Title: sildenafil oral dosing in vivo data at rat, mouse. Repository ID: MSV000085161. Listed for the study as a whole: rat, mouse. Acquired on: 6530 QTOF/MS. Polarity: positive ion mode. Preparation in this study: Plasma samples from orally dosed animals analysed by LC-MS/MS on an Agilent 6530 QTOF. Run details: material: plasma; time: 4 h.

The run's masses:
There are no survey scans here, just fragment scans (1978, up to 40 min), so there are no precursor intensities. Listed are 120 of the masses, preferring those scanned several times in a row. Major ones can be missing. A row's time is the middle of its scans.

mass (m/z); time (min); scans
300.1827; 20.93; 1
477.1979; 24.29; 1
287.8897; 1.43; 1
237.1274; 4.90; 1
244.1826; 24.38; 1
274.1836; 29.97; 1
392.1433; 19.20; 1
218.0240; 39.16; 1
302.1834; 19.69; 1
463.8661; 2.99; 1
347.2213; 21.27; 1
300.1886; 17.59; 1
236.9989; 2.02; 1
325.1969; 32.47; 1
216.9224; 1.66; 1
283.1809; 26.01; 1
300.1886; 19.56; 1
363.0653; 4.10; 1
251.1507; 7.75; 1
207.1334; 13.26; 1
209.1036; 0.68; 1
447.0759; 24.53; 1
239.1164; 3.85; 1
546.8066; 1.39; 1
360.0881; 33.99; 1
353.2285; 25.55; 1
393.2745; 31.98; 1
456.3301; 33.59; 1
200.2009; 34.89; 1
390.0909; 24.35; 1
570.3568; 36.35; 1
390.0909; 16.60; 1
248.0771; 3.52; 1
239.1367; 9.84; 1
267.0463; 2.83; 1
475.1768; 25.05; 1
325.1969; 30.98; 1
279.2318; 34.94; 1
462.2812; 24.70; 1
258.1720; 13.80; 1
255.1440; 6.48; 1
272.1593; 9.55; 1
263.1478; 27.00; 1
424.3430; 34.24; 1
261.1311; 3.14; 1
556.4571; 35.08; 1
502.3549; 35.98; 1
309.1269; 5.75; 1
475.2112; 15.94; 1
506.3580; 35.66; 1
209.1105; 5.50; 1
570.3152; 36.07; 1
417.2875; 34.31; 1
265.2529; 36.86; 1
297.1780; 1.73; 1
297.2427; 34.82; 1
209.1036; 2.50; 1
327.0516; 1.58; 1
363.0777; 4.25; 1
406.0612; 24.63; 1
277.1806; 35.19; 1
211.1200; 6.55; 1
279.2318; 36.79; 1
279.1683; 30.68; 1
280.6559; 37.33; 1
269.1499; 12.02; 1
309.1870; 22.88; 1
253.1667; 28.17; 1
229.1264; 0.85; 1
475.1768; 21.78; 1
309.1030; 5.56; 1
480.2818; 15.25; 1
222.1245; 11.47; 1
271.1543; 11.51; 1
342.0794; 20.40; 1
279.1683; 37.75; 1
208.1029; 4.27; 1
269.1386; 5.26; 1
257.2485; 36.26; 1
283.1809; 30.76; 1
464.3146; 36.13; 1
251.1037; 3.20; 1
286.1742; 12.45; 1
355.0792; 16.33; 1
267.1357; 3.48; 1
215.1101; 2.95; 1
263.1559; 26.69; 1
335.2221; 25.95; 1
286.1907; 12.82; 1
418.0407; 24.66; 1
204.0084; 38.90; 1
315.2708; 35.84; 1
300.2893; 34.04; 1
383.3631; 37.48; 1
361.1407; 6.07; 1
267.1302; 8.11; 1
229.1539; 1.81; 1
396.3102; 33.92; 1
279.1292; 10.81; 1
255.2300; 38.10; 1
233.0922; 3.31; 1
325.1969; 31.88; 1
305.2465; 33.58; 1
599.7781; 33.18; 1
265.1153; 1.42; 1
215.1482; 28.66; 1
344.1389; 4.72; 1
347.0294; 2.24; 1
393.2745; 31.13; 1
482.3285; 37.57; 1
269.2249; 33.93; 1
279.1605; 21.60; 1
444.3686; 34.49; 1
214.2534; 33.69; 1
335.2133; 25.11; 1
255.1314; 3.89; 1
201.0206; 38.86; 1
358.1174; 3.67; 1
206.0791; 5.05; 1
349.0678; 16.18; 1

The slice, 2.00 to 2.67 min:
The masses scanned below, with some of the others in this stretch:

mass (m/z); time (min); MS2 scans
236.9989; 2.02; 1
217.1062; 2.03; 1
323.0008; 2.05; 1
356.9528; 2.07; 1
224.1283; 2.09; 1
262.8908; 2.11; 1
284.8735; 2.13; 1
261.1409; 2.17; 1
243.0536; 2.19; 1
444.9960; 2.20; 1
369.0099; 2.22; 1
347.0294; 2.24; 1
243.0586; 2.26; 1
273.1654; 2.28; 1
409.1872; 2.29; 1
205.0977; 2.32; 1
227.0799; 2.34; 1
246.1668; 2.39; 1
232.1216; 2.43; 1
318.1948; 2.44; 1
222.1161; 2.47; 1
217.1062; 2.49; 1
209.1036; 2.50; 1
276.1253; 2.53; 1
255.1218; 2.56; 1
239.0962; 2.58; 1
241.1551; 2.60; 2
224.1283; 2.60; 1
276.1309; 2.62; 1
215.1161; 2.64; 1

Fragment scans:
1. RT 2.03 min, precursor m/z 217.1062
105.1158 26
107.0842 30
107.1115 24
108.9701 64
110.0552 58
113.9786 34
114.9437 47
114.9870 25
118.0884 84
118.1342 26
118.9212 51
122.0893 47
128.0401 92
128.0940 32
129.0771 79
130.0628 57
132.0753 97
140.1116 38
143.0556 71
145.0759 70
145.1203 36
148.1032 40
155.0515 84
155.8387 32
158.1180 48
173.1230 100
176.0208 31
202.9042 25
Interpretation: Formula: undetermined. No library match.

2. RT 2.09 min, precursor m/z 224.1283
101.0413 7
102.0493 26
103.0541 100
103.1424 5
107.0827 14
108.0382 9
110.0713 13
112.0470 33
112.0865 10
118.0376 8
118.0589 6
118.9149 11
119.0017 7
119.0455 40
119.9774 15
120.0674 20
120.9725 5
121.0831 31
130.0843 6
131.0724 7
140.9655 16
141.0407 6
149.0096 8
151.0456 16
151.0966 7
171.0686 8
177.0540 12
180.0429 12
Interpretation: Best ion formula, uncertain: C12H18NO3+. Some main peaks are unassigned, so the spectrum may be mixed.

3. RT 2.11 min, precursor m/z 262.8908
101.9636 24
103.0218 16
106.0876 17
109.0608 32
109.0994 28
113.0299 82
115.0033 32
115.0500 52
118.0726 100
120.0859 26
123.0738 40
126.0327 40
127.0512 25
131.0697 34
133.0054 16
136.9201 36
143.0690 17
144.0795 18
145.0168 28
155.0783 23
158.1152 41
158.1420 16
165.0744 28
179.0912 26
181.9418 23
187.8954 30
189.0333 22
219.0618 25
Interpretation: Formula: undetermined. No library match.

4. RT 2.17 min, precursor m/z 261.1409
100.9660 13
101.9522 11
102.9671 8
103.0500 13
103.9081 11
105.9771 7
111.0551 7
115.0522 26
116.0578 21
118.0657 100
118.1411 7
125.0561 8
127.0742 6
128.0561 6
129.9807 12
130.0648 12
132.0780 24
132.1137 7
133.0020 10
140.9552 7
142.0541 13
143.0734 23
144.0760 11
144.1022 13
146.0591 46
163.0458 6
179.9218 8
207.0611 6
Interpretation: Fragments with one fitting formula: 130.0648 C9H8N+. Formula: undetermined. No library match.

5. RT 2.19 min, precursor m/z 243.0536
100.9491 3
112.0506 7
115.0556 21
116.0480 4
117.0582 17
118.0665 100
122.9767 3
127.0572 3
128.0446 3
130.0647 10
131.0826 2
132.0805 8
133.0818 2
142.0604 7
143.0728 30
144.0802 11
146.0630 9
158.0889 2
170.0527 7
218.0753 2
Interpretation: Fragments with one fitting formula: 132.0805 C9H10N+, 112.0506 C4H6N3O+. Formula: undetermined. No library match.

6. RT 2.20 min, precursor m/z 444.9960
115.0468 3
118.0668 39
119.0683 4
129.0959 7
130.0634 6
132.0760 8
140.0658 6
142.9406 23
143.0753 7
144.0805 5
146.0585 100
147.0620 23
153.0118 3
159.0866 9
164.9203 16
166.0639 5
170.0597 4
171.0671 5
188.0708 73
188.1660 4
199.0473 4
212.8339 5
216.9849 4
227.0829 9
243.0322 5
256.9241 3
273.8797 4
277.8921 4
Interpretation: Fragments with one fitting formula: 171.0671 C9H7N4+, 144.0805 C10H10N+. Formula: undetermined. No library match.

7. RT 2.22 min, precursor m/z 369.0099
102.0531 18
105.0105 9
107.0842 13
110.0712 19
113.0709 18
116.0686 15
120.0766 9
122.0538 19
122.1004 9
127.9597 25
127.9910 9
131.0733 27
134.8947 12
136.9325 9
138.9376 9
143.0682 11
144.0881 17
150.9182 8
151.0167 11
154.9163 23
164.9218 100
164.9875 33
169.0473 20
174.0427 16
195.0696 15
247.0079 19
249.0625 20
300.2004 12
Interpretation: Fragments with one fitting formula: 113.0709 C5H9N2O+, 110.0712 C5H8N3+. Formula: undetermined. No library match.

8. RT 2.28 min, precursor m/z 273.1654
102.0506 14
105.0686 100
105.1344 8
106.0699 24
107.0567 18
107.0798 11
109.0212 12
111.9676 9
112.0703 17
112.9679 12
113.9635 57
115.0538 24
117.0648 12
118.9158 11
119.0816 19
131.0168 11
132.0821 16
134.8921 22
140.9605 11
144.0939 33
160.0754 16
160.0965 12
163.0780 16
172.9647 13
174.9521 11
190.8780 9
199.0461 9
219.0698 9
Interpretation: Formula: undetermined. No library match.

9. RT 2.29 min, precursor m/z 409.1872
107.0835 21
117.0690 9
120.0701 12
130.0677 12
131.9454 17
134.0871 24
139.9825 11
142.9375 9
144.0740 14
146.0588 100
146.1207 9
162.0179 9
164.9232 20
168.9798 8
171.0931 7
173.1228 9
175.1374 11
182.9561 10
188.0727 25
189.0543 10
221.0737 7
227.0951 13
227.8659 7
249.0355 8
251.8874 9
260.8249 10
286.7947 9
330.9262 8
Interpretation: The ion is C22H25N4O4+. A better scan would help confirm this. Some main peaks are unassigned, so the spectrum may be mixed.

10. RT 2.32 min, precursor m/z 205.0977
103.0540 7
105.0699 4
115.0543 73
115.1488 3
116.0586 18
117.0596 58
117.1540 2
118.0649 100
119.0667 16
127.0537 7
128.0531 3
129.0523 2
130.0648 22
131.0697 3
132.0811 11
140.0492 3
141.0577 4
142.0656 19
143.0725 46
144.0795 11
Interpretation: Neutral formula C11H12N2O2 ([M+H]+); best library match Tryptophan, SMILES NC(Cc1c[nH]c2ccccc12)C(=O)O. Belongs to Organoheterocyclic compounds / Indoles and derivatives.
Assigned peaks: 143.0725 = C10H9N+•; 142.0656 = C10H8N+ (CH5NO2 lost); 140.0492 = C10H6N+; 132.0811 = C9H10N+ (piece *Cc1c[nH]c2ccccc12); 130.0648 = C9H8N+ indolylmethyl (quinolinium); 127.0537 = C10H7+ (CH6N2O2 lost); 118.0649 = C8H8N+ (piece *c1c[nH]c2ccccc12); 115.0543 = C9H7+ (C2H6N2O2 lost); 105.0699 = C8H9+; 103.0540 = C8H7+

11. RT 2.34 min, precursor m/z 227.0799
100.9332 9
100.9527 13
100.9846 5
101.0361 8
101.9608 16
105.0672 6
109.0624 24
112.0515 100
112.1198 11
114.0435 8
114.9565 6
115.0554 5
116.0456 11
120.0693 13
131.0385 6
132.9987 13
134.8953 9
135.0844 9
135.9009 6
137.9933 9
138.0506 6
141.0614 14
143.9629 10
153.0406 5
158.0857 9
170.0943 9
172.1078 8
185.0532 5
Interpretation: Elutes with scan 10, and together they fit one molecule, C11H12N2O2, as [M+H]+ there and [M+Na]+ here. The ion is then C11H12N2NaO2+.

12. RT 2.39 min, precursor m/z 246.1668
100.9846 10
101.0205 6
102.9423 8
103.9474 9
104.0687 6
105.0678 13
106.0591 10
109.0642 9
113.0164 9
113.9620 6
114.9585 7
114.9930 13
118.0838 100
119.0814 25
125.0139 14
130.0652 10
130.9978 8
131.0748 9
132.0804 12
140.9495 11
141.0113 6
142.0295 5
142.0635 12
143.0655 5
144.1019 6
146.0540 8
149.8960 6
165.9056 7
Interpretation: Formula: undetermined. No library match.

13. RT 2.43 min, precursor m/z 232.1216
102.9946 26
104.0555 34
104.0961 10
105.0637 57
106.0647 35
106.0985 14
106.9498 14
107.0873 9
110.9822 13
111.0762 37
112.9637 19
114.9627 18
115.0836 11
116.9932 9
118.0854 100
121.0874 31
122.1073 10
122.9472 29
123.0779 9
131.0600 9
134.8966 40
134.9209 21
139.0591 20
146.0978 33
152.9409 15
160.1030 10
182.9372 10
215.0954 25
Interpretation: Precursor loses NH3 to 215.0954. Formula: undetermined. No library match.

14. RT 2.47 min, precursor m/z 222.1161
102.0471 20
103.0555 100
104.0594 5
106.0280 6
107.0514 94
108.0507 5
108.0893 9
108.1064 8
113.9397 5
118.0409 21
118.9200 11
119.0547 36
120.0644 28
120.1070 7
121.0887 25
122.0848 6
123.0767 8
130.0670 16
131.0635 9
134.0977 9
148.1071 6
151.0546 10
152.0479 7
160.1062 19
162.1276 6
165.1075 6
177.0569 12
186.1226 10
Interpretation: Fragments with one fitting formula: 151.0546 C12H7+. Formula: undetermined. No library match.

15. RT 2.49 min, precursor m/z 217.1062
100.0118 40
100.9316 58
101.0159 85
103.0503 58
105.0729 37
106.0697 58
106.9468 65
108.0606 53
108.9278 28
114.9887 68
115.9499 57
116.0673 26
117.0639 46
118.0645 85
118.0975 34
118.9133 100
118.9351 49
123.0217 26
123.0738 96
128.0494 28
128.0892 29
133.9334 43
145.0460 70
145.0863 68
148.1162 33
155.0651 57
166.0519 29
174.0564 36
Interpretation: Fragments with one fitting formula: 145.0863 C7H13O3+, 118.0975 C4H12N3O+. Formula: undetermined. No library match.

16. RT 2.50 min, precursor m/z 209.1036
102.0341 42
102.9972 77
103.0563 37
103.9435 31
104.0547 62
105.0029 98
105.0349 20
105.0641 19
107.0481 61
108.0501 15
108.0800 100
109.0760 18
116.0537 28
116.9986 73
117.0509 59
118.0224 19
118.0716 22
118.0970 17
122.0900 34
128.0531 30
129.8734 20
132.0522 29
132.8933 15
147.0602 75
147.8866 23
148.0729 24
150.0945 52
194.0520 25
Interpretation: Fragments with one fitting formula: 109.0760 C6H9N2+, 102.0341 C7H4N+. Formula: undetermined. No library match.

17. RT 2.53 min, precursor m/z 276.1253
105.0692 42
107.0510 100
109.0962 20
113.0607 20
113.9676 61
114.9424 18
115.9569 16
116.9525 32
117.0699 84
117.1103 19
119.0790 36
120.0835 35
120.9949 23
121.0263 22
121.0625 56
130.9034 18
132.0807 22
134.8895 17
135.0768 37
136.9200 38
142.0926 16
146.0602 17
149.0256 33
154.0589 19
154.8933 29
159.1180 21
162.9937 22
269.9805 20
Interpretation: Fragments with one fitting formula: 132.0807 C9H10N+, 117.0699 C9H9+. Formula: undetermined. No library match.

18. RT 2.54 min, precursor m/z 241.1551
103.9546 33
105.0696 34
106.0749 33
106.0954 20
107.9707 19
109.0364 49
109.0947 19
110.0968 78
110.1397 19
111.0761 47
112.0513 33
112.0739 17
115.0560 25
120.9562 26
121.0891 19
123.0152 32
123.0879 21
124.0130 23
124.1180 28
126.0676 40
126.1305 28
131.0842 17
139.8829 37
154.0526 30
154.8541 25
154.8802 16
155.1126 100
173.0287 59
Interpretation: Best ion formula, uncertain: C12H21N2O3+. A better scan would help confirm this. Some main peaks are unassigned, so the spectrum may be mixed.

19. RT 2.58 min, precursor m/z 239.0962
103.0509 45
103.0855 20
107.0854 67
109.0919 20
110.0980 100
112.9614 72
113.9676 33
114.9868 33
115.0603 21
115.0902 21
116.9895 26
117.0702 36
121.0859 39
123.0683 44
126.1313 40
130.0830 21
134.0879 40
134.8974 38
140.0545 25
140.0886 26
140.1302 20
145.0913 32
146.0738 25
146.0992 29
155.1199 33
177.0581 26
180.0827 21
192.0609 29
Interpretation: Fragments with one fitting formula: 121.0859 C5H13O3+, 117.0702 C9H9+, 107.0854 C8H11+. Formula: undetermined. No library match.

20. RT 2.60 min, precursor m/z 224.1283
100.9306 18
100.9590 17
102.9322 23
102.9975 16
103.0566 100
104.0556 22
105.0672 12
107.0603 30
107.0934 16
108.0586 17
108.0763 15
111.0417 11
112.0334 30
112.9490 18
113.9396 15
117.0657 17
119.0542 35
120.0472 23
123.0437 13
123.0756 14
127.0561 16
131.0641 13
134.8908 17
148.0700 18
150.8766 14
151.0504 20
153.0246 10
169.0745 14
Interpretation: Best ion formula, uncertain: C12H18NO3+. Some main peaks are unassigned, so the spectrum may be mixed.

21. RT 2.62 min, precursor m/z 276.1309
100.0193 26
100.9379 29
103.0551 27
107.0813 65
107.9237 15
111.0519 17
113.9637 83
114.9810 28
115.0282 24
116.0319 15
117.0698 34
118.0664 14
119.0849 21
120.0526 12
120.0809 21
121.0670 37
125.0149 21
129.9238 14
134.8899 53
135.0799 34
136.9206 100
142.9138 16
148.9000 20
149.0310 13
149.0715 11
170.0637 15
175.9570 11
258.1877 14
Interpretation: Fragments with one fitting formula: 120.0809 C8H10N+, 117.0698 C9H9+, 107.0813 C3H11N2O2+. Formula: undetermined. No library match.

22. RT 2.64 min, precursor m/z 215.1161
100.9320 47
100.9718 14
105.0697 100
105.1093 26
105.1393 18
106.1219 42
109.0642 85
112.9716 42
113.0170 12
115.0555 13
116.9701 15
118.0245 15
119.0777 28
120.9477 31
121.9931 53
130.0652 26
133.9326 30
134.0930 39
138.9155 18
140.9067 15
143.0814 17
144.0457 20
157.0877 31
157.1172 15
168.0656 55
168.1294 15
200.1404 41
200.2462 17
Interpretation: Fragments with one fitting formula: 130.0652 C9H8N+, 105.0697 C8H9+. Formula: undetermined. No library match.

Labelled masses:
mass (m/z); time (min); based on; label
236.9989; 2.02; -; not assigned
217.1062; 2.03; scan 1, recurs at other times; not assigned (perhaps background, or a peak's tail)
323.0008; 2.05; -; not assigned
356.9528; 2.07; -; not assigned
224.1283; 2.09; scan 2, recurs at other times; tentatively C12H18NO3+ (the spectrum may be mixed) (perhaps background, or a peak's tail)
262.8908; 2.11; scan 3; not assigned
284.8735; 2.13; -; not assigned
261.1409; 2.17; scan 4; not assigned
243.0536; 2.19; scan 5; not assigned
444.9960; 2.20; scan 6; not assigned
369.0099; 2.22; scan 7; not assigned
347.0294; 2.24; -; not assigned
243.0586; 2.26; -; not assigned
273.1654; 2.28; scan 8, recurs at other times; not assigned (perhaps background, or a peak's tail)
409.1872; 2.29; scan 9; probably C22H25N4O4+ (the spectrum may be mixed)
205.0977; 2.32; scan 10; putatively Tryptophan, C11H12N2O2 [M+H]+
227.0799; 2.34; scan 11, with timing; probably [M+Na]+ of the molecule that gives 205.0977 (putatively Tryptophan)
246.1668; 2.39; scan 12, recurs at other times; not assigned (perhaps background, or a peak's tail)
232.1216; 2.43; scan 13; not assigned
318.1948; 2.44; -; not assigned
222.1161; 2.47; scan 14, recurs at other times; not assigned (perhaps background, or a peak's tail)
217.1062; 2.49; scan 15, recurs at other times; not assigned (perhaps background, or a peak's tail)
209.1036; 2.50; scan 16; not assigned
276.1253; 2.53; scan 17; not assigned
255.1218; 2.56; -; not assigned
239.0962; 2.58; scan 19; not assigned
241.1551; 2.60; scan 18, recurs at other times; tentatively C12H21N2O3+ (the spectrum may be mixed) (perhaps background, or a peak's tail)
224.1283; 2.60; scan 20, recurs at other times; tentatively C12H18NO3+ (the spectrum may be mixed) (perhaps background, or a peak's tail)
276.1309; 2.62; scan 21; not assigned
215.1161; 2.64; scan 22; not assigned

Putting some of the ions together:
- At 2.32 min, 2 masses probably come from one molecule, putatively Tryptophan (C11H12N2O2): 205.0977 [M+H]+ and 227.0799 [M+Na]+.